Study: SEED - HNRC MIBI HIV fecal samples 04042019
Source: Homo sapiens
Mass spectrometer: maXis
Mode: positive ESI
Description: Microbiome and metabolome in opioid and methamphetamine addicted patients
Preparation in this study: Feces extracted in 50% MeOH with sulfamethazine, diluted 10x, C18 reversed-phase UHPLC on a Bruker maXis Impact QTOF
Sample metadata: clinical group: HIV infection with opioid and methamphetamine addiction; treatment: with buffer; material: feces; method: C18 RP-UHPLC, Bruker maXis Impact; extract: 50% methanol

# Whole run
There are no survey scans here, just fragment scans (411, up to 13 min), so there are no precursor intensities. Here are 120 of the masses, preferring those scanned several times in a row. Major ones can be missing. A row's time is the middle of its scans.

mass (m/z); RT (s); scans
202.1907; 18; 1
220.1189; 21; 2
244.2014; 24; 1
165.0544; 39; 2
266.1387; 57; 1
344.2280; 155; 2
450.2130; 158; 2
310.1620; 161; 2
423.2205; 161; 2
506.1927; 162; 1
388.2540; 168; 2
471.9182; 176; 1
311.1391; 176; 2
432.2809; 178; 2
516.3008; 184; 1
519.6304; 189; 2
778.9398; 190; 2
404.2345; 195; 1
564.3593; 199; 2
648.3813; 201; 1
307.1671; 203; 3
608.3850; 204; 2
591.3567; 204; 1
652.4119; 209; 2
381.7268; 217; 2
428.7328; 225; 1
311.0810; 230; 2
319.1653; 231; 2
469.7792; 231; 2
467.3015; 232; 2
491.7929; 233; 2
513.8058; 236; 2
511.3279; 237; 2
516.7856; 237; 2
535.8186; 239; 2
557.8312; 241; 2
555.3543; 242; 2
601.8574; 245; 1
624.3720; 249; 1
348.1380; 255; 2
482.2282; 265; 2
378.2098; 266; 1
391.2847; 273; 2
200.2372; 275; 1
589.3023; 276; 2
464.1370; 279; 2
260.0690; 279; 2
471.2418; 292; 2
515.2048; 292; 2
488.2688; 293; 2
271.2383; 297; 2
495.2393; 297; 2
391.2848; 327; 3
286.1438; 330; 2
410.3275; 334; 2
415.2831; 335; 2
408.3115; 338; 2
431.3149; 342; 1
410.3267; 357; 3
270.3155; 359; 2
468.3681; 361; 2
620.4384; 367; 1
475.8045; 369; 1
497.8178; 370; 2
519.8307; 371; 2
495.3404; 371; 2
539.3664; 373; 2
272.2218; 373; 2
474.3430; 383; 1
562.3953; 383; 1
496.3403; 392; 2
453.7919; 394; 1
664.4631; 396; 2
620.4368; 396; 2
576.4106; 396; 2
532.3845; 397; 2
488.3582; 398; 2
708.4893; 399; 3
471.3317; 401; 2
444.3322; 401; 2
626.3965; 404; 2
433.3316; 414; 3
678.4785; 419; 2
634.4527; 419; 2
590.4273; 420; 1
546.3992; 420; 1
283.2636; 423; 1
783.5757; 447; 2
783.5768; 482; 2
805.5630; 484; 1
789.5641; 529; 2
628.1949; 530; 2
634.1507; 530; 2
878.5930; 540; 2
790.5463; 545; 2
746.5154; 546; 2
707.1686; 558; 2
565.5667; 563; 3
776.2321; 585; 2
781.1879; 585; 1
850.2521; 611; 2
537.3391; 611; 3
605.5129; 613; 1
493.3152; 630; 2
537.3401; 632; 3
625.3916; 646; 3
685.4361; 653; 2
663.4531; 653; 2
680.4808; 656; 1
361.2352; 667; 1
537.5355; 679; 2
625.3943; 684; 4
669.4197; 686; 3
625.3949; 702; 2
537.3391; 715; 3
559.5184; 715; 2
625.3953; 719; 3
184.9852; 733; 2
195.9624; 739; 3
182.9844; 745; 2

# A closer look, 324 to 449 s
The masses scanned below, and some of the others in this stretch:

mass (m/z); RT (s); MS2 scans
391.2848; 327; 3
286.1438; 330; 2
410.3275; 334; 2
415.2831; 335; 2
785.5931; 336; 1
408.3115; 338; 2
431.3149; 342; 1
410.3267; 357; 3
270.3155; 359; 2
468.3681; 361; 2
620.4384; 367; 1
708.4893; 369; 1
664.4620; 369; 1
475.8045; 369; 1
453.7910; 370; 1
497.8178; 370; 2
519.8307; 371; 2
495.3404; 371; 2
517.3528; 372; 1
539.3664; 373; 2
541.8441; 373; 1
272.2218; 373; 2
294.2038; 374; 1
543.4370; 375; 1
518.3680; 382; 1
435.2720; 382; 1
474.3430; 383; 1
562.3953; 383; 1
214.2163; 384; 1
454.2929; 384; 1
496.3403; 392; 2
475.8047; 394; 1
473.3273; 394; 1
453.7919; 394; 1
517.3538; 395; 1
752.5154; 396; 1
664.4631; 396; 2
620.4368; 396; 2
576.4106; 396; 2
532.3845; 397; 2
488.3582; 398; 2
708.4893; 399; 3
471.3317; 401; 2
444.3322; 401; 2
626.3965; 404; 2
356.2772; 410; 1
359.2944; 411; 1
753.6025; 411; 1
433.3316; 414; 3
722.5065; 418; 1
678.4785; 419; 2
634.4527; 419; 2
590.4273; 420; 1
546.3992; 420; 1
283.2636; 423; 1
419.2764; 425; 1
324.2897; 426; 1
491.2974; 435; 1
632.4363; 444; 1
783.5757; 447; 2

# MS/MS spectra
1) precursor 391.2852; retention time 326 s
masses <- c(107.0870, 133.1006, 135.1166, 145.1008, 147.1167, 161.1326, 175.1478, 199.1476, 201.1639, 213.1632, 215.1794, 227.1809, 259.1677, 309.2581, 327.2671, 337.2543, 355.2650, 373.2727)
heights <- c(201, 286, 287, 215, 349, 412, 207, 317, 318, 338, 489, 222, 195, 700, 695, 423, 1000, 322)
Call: Composition C24H39O4+; not identified further.
Annotated peaks: 373.2727 C24H37O3+ | 327.2671 C23H35O+ | 259.1677 C17H23O2+ | 215.1794 C16H23+ | 213.1632 C16H21+ | 201.1639 C15H21+ | 199.1476 C15H19+ | 175.1478 C13H19+ | 161.1326 C12H17+ | 147.1167 C11H15+ | 145.1008 C11H13+ | 135.1166 C10H15+ | 133.1006 C10H13+

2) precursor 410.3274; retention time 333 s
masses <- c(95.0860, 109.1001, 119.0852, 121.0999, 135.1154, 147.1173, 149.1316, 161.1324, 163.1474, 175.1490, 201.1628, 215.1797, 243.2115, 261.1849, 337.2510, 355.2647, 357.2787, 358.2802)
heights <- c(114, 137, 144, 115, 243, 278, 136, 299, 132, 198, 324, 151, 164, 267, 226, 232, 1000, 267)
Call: Ion C24H44NO4+, likely [M+NH4]+ of C24H40O4; structure open. A better scan would help confirm this.
Annotated peaks: 357.2787 C24H37O2+ | 215.1797 C16H23+ | 201.1628 C15H21+ | 163.1474 C12H19+ | 161.1324 C12H17+ | 149.1316 C11H17+ | 147.1173 C11H15+ | 121.0999 C9H13+ | 119.0852 C9H11+ | 109.1001 C8H13+ | 95.0860 C7H11+
Structure candidates for C24H40O4 [M+NH4]+, most likely first: Hyodeoxycholic acid, CC(CCC(=O)O)C1CCC2C3CC(O)C4CC(O)CCC4(C)C3CCC12C, p=0.14 | 3beta,4beta-Dihydroxy-5beta-cholan-24-oic acid, CC(CCC(=O)O)C1CCC2C3CCC4C(O)C(O)CCC4(C)C3CCC12C, p=0.06 | Deoxycholic acid, CC(CCC(=O)O)C1CCC2C3CCC4CC(O)CCC4(C)C3CC(O)C12C, p=0.04 | not listed, p=0.76

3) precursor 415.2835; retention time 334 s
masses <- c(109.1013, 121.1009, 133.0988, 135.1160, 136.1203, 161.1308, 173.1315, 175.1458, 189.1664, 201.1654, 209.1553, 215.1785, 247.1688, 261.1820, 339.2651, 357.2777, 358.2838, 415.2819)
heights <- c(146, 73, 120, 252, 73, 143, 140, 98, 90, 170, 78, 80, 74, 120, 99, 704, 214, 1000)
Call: Comes out with scan 2, and the two masses fit one molecule, C24H40O4, as [M+NH4]+ there and [M+Na]+ here. Formula C24H40O4, ion [M+Na]+. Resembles Deoxycholic acid (CC(CCC(=O)O)C1CCC2C3CCC4CC(O)CCC4(C)C3CC(O)C12C) but not peak for peak; possibly an isomer. The spectrum does not separate it from Isodeoxycholic acid (CC(CCC(=O)O)C1CCC2C3C(O)CC4CCCCC4(C)C3CC(O)C12C).
Annotated peaks: 415.2819 precursor | 357.2777 C24H37O2+ | 339.2651 C22H36NaO+ | 261.1820 C15H26NaO2+ | 247.1688 C16H23O2+ | 215.1785 C16H23+ | 173.1315 C13H17+ | 135.1160 C10H15+ | 121.1009 C9H13+ | 109.1013 C8H13+

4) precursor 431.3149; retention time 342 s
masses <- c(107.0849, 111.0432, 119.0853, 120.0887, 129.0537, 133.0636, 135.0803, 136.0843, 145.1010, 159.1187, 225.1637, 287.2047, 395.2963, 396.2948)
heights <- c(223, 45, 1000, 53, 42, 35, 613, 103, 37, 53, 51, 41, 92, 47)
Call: Ion C27H43O4+, likely [M+H]+ of C27H42O4; structure open.
Annotated peaks: 225.1637 C17H21+ | 135.0803 C9H11O+ | 129.0537 C6H9O3+ | 119.0853 C9H11+ | 111.0432 C6H7O2+ | 107.0849 C8H11+

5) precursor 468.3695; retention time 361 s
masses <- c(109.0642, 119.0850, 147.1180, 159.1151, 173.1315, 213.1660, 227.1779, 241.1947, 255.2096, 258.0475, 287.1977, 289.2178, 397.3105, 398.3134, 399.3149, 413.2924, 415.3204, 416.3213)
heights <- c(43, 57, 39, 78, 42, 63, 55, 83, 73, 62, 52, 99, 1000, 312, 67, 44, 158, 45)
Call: Composition C27H50NO5+; not identified further. A better scan would help confirm this.

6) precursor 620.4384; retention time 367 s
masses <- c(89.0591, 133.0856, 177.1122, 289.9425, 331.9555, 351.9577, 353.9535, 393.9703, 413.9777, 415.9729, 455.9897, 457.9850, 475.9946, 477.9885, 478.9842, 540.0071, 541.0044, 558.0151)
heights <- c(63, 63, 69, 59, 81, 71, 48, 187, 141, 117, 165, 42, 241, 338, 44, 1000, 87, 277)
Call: Low-mass fragments fit 133.0856 C6H13O3+, 89.0591 C4H9O2+. No confident formula. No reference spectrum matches.

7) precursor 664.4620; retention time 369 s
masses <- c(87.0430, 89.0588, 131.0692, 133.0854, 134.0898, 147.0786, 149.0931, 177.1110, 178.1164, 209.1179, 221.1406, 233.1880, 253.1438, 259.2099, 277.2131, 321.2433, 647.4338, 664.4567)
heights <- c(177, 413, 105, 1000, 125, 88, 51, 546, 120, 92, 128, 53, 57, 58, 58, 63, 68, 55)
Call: Best ion formula, uncertain: C34H66NO11+.
Annotated peaks: 664.4567 precursor | 647.4338 C34H63O11+ | 221.1406 C13H19NO2+• | 177.1110 C8H17O4+ | 133.0854 C6H13O3+ | 131.0692 C6H11O3+ | 89.0588 C4H9O2+ | 87.0430 C4H7O2+
Structure candidates for C34H62O11 [M+NH4]+, most likely first: Oxtoxynol-10, CC(C)(C)CC(C)(C)c1ccc(OCCOCCOCCOCCOCCOCCOCCOCCOCCOCCO)cc1, p=0.35 | CCCCCCCCc1ccc(OCCOCCOCCOCCOCCOCCOCCOCCOCCOCCO)cc1, p=0.08 | CCCCCCCCc1ccccc1OCCOCCOCCOCCOCCOCCOCCOCCOCCOCCO, p=0.06 | CC(C)(C)c1ccc(OCCOCCOCCOCCOCCOCCOCCOCCOCCOCCO)c(C(C)(C)C)c1, p=0.06 | CCCCCC(C)(C)c1ccc(OCCOCCOCCOCCOCCOCCOCCOCCOCCOCCO)cc1, p=0.05 | not listed, p=0.40

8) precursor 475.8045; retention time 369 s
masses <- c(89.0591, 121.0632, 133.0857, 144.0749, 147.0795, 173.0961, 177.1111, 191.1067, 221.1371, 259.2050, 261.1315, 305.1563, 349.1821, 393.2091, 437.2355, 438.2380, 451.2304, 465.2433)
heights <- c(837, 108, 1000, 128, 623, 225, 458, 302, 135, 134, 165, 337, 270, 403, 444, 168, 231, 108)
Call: Low-mass fragments fit 147.0795 C10H11O+, 133.0857 C6H13O3+, 89.0591 C4H9O2+. No confident formula. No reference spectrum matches.

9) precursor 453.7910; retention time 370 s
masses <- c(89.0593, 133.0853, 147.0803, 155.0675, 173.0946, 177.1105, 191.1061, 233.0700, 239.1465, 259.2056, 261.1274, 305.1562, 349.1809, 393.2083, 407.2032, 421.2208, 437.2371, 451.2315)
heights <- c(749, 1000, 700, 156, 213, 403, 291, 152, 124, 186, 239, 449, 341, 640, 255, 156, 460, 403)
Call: Low-mass fragments fit 133.0853 C6H13O3+, 89.0593 C4H9O2+. No confident formula. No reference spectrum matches.

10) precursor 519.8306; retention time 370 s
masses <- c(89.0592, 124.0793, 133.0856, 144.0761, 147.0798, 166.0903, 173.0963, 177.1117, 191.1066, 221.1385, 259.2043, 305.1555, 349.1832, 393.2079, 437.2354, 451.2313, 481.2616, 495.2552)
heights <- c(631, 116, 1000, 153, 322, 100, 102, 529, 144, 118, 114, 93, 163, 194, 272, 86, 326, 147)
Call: Low-mass fragments fit 144.0761 C5H10N3O2+, 133.0856 C6H13O3+, 89.0592 C4H9O2+. No confident formula. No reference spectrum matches.

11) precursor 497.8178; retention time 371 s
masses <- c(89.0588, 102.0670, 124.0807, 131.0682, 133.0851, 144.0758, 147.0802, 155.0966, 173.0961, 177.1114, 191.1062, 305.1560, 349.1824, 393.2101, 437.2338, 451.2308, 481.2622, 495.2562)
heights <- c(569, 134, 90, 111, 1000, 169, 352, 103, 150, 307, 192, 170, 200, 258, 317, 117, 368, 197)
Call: Low-mass fragments fit 133.0851 C6H13O3+. No confident formula. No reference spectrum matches.

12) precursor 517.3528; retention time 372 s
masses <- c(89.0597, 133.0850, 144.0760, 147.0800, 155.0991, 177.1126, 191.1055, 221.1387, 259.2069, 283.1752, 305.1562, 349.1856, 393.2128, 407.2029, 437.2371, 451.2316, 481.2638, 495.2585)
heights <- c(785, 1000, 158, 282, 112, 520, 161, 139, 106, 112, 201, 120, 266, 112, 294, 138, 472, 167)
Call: Low-mass fragments fit 144.0760 C5H10N3O2+, 89.0597 C4H9O2+. No confident formula. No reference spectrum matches.

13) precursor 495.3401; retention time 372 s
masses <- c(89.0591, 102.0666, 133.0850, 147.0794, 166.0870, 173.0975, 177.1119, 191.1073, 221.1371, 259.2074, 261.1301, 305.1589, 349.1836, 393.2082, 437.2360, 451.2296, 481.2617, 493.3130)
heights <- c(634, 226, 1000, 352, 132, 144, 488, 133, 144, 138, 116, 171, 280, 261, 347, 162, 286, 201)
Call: Low-mass fragments fit 89.0591 C4H9O2+. No confident formula. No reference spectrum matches.

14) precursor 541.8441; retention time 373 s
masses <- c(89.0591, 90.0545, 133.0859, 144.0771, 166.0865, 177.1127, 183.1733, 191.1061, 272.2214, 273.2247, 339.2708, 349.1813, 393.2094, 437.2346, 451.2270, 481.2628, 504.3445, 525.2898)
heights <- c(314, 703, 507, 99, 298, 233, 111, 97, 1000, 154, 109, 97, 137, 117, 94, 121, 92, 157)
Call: Low-mass fragments fit 133.0859 C6H13O3+, 90.0545 C3H8NO2+, 89.0591 C4H9O2+. No confident formula. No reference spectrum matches.

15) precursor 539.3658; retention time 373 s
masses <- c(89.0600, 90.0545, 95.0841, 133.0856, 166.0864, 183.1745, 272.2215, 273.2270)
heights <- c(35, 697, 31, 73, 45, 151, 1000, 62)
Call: Low-mass fragments fit 133.0856 C6H13O3+, 90.0545 C3H8NO2+. No confident formula. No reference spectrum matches.

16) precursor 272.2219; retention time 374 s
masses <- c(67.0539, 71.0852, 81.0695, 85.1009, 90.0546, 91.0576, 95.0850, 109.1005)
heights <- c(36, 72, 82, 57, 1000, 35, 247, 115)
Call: [M+H]+ of C15H29NO3; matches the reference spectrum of CCCCCCCCCCCC(=O)NC(C)C(=O)O. The isomer N-Dodecanoyl-N-methylglycine fits about as well.
Annotated peaks: 109.1005 C8H13+ | 95.0850 C7H11+ | 90.0546 C3H8NO2+ | 85.1009 C6H13+ | 81.0695 C6H9+

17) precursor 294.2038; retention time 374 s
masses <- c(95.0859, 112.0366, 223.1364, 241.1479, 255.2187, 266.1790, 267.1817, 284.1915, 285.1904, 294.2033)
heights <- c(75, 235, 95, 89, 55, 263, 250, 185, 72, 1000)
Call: Elutes with scan 16, and the two masses fit one molecule, C15H29NO3, as [M+H]+ there and [M+Na]+ here. The ion is then C15H29NNaO3+.

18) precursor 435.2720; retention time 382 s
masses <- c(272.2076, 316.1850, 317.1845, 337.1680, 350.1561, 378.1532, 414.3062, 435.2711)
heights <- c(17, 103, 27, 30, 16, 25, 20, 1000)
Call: Composition C23H40NaO6+; not identified further. This ion alone may not settle the call.

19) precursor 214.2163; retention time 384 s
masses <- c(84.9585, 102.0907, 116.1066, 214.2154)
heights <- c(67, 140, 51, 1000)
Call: Ion C13H28NO+, likely [M+H]+ of C13H27NO; structure open.
Annotated peaks: 214.2154 precursor | 116.1066 C6H14NO+ | 102.0907 C5H12NO+

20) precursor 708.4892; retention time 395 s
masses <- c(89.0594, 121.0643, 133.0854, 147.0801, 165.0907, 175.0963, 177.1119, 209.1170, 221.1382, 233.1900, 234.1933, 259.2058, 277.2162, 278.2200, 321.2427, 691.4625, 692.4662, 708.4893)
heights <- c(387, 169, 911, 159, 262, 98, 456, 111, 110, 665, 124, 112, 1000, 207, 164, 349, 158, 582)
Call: Ion C36H70NO12+, likely [M+NH4]+ of C36H66O12; structure open.
Annotated peaks: 708.4893 precursor | 691.4625 C36H67O12+ | 277.2162 C18H29O2+ | 259.2058 C18H27O+ | 233.1900 C16H25O+ | 221.1382 C10H21O5+ | 209.1170 C12H17O3+ | 177.1119 C8H17O4+ | 175.0963 C8H15O4+ | 165.0907 C10H13O2+ | 147.0801 C10H11O+ | 133.0854 C6H13O3+ | 121.0643 C8H9O+ | 89.0594 C4H9O2+
Structure candidates for C36H66O12 [M+NH4]+, most likely first: Octoxynol-11, CC(C)(C)CC(C)(C)c1ccc(OCCOCCOCCOCCOCCOCCOCCOCCOCCOCCOCCO)cc1, p=0.44 | CCCCCCCCc1ccc(OCCOCCOCCOCCOCCOCCOCCOCCOCCOCCOCCO)cc1, p=0.20 | not listed, p=0.36

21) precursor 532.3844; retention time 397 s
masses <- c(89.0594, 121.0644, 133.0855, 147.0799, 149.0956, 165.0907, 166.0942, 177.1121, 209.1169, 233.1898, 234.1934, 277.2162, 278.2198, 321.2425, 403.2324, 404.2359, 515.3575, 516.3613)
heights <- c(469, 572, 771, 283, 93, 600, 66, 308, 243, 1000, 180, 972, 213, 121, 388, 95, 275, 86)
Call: [M+NH4]+ of C28H50O8, probably CC(C)(C)CC(C)(C)c1ccc(OCCOCCOCCOCCOCCOCCOCCO)cc1.
Annotated peaks: 515.3575 C28H51O8+ | 403.2324 C20H35O8+ (*c1ccc(OCCOCCOCCOCCOCCOCCOCCO)cc1) | 277.2162 C18H29O2+ (*CCOCCOc1ccc(C(C)(C)CC(C)(C)C)cc1) | 233.1898 C16H25O+ (*CCOc1ccc(C(C)(C)CC(C)(C)C)cc1) | 209.1169 C12H17O3+ | 165.0907 C10H13O2+ | 149.0956 C10H13O+ | 147.0799 C10H11O+ | 121.0644 C8H9O+
Structure candidates for C28H50O8 [M+NH4]+, most likely first: CC(C)(C)CC(C)(C)c1ccc(OCCOCCOCCOCCOCCOCCOCCO)cc1, p=0.76 | not listed, p=0.24

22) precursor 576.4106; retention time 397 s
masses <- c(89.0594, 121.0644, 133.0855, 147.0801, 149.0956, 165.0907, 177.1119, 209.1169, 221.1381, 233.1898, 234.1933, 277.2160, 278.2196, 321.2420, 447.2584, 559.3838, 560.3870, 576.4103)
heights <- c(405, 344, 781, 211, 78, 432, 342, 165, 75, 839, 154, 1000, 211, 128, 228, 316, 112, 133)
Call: [M+NH4]+ of C30H54O9; best candidate, uncertain: Anapoe-X-114, CC(C)(C)CC(C)(C)c1ccc(OCCOCCOCCOCCOCCOCCOCCOCCO)cc1.
Annotated peaks: 576.4103 precursor | 559.3838 C30H55O9+ | 447.2584 C22H39O9+ | 277.2160 C18H29O2+ | 233.1898 C16H25O+ | 221.1381 C10H21O5+ | 209.1169 C12H17O3+ | 177.1119 C8H17O4+ | 165.0907 C10H13O2+ | 149.0956 C10H13O+ | 147.0801 C10H11O+ | 133.0855 C6H13O3+ | 121.0644 C8H9O+ | 89.0594 C4H9O2+
Structure candidates for C30H54O9 [M+NH4]+, most likely first: Anapoe-X-114, CC(C)(C)CC(C)(C)c1ccc(OCCOCCOCCOCCOCCOCCOCCOCCO)cc1, p=0.59 | not listed, p=0.41

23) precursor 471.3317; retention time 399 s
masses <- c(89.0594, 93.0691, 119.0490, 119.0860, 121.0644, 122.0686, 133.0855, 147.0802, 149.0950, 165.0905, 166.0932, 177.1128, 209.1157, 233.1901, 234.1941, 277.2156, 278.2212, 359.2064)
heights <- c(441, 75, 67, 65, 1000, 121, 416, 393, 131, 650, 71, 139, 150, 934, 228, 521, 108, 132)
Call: [M+H]+ of C26H46O7; best candidate, uncertain: CC(C)(C)CC(C)(C)c1ccc(OCCOCCOCCOCCOCCOCCO)cc1.
Annotated peaks: 359.2064 C18H31O7+ | 277.2156 C18H29O2+ | 233.1901 C16H25O+ | 209.1157 C12H17O3+ | 165.0905 C10H13O2+ | 149.0950 C10H13O+ | 147.0802 C10H11O+ | 121.0644 C8H9O+ | 119.0860 C9H11+ | 119.0490 C8H7O+ | 93.0691 C7H9+
Structure candidates for C26H46O7 [M+H]+, most likely first: CC(C)(C)CC(C)(C)c1ccc(OCCOCCOCCOCCOCCOCCO)cc1, p=0.64 | not listed, p=0.36

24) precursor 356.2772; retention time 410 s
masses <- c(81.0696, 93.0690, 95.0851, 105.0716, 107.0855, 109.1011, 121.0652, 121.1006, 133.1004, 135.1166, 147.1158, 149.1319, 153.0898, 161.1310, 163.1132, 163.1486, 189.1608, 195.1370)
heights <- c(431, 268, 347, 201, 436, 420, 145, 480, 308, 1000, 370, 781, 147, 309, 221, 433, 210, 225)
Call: Low-mass fragments fit 149.1319 C11H17+, 135.1166 C10H15+, 133.1004 C10H13+, 121.1006 C9H13+, 109.1011 C8H13+, 107.0855 C8H11+, 95.0851 C7H11+, 81.0696 C6H9+. No confident formula. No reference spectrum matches.

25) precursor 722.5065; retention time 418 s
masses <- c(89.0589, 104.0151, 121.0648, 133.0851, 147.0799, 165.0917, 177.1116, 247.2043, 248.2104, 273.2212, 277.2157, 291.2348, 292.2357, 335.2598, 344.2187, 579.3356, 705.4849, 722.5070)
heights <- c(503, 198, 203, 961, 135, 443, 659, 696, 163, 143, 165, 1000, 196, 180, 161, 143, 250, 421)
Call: Composition C37H72NO12+; not identified further.
Annotated peaks: 722.5070 precursor | 579.3356 C28H51O12+ | 335.2598 C24H33N+• | 277.2157 C18H29O2+ | 273.2212 C19H29O+ | 247.2043 C17H27O+ | 177.1116 C8H17O4+ | 147.0799 C10H11O+ | 133.0851 C6H13O3+ | 121.0648 C8H9O+ | 89.0589 C4H9O2+

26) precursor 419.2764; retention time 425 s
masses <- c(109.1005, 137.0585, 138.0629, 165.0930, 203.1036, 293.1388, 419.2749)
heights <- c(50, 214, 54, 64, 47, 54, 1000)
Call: Best ion formula, uncertain: C23H40NaO5+. A better scan would help confirm this.
Annotated peaks: 419.2749 precursor | 203.1036 C11H16NaO2+ | 137.0585 C8H9O2+ | 109.1005 C8H13+

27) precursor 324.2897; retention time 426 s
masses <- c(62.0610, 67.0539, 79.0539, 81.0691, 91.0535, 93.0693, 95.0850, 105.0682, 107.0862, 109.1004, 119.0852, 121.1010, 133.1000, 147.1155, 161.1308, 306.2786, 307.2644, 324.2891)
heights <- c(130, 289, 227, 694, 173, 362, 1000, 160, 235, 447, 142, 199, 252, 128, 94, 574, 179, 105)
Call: Ion C20H38NO2+, likely [M+H]+ of C20H37NO2; structure open.
Annotated peaks: 324.2891 precursor | 306.2786 C20H36NO+ | 147.1155 C11H15+ | 133.1000 C10H13+ | 121.1010 C9H13+ | 119.0852 C9H11+ | 109.1004 C8H13+ | 107.0862 C8H11+ | 95.0850 C7H11+ | 93.0693 C7H9+ | 91.0535 C7H7+ | 81.0691 C6H9+ | 79.0539 C6H7+ | 67.0539 C5H7+

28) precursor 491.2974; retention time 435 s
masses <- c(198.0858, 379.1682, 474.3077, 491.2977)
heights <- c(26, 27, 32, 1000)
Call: Best ion formula, uncertain: C26H44NaO7+. A better scan would help confirm this.

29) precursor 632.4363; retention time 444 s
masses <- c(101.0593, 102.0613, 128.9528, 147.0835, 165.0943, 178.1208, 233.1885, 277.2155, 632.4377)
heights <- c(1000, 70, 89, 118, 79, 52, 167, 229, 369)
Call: Ion C33H62NO10+, likely [M+NH4]+ of C33H58O10; structure open.
Annotated peaks: 632.4377 precursor | 277.2155 C18H29O2+ | 233.1885 C16H25O+ | 101.0593 C5H9O2+
Structure candidates for C33H58O10 [M+NH4]+, most likely first: CCC(=O)OCCOCCOCCOCCOCCOCCOCCOCCOc1ccc(C(C)(C)CC(C)(C)C)cc1 (in silico), p=0.08 | CCCCCCCCc1ccc(OCCOCCOCCOCCOCCOCCOCCOCCC(=O)OCC)cc1, p=0.03 | not listed, p=0.89

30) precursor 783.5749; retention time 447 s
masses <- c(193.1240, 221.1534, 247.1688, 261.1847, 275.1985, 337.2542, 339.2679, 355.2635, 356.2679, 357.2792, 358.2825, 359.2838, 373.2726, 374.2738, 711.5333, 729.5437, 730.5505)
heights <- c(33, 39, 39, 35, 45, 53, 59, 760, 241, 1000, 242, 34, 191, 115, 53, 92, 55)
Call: Best ion formula, uncertain: C48H79O8+.

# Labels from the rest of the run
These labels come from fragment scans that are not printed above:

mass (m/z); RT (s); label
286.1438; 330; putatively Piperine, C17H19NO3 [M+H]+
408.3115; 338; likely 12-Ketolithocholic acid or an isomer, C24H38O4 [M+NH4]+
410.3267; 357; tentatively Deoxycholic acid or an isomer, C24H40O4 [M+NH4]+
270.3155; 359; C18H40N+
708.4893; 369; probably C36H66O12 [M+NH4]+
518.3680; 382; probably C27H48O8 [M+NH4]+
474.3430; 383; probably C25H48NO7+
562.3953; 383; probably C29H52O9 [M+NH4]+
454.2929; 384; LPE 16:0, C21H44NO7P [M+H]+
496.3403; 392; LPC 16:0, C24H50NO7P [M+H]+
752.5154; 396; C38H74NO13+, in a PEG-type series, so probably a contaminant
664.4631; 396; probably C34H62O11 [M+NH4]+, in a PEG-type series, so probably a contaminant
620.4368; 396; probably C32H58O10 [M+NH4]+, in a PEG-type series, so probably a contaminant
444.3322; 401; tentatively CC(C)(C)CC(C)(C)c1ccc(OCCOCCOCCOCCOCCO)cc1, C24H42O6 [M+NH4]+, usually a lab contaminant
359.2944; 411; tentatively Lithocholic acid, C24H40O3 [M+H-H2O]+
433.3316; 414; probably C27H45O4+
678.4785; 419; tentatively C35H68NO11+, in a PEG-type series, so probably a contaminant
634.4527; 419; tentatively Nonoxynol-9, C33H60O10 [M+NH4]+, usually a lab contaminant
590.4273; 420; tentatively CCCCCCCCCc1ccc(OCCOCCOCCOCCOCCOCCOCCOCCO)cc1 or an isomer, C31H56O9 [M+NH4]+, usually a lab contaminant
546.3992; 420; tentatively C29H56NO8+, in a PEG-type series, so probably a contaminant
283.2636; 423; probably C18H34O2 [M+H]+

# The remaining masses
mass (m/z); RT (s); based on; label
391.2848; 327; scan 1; C24H39O4+
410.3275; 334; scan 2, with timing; probably [M+NH4]+ of the molecule that gives 415.2831 (tentatively Deoxycholic acid or an isomer)
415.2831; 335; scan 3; tentatively Deoxycholic acid or an isomer, C24H40O4 [M+Na]+
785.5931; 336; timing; probably [2M+H]+ of the molecule that gives 415.2831 (tentatively Deoxycholic acid or an isomer)
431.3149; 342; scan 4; probably C27H42O4 [M+H]+
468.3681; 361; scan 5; probably C27H50NO5+
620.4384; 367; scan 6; not assigned
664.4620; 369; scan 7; tentatively C34H66NO11+
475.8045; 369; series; likely a PEG-type polymer or detergent, one of a series 44.026 Da apart in neutral mass
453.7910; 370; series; likely a PEG-type polymer or detergent, one of a series 44.026 Da apart in neutral mass
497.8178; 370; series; likely a PEG-type polymer or detergent, one of a series 44.026 Da apart in neutral mass
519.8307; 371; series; likely a PEG-type polymer or detergent, one of a series 44.026 Da apart in neutral mass
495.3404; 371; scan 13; not assigned
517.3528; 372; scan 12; not assigned
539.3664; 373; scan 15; not assigned
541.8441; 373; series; likely a PEG-type polymer or detergent, one of a series 44.026 Da apart in neutral mass
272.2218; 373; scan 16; putatively CCCCCCCCCCCC(=O)NC(C)C(=O)O or an isomer, C15H29NO3 [M+H]+
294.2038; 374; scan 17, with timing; probably [M+Na]+ of the molecule that gives 272.2218 (putatively CCCCCCCCCCCC(=O)NC(C)C(=O)O or an isomer)
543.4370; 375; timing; probably [2M+H]+ of the molecule that gives 272.2218 (putatively CCCCCCCCCCCC(=O)NC(C)C(=O)O or an isomer)
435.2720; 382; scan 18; probably C23H40NaO6+
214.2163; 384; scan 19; probably C13H27NO [M+H]+
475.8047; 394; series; likely a PEG-type polymer or detergent, one of a series 44.026 Da apart in neutral mass
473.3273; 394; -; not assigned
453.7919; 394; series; likely a PEG-type polymer or detergent, one of a series 44.026 Da apart in neutral mass
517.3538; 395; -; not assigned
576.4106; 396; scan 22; tentatively Anapoe-X-114, C30H54O9 [M+NH4]+, usually a lab contaminant
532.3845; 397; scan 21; likely CC(C)(C)CC(C)(C)c1ccc(OCCOCCOCCOCCOCCOCCOCCO)cc1, C28H50O8 [M+NH4]+, usually a lab contaminant
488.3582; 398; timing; probably [M+NH4]+ of the molecule that gives 471.3317 (C26H46O7), usually a lab contaminant
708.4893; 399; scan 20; probably C36H66O12 [M+NH4]+, in a PEG-type series, so probably a contaminant
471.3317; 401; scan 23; tentatively CC(C)(C)CC(C)(C)c1ccc(OCCOCCOCCOCCOCCOCCO)cc1, C26H46O7 [M+H]+, usually a lab contaminant
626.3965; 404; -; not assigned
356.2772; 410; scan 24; not assigned
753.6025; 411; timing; probably [2M+H]+ of the molecule that gives 359.2944 (tentatively Lithocholic acid)
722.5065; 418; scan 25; C37H72NO12+, in a PEG-type series, so probably a contaminant
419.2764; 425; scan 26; tentatively C23H40NaO5+
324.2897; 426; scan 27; probably C20H37NO2 [M+H]+
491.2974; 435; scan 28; tentatively C26H44NaO7+
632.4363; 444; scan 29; probably C33H58O10 [M+NH4]+
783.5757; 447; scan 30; tentatively C48H79O8+

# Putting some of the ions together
- At 335 s, 3 masses probably come from one molecule, tentatively Deoxycholic acid or an isomer (C24H40O4): 415.2831 [M+Na]+, 410.3275 [M+NH4]+ and 785.5931 [2M+H]+.
- At 373 s, 3 masses probably come from one molecule, putatively CCCCCCCCCCCC(=O)NC(C)C(=O)O or an isomer (C15H29NO3): 272.2218 [M+H]+, 294.2038 [M+Na]+ and 543.4370 [2M+H]+.
- At 401 s, 2 masses probably come from one molecule, tentatively CC(C)(C)CC(C)(C)c1ccc(OCCOCCOCCOCCOCCOCCO)cc1 (C26H46O7), usually a lab contaminant: 471.3317 [M+H]+ and 488.3582 [M+NH4]+.
- At 411 s, 2 masses probably come from one molecule, tentatively Lithocholic acid (C24H40O3): 359.2944 [M+H-H2O]+ and 753.6025 [2M+H]+.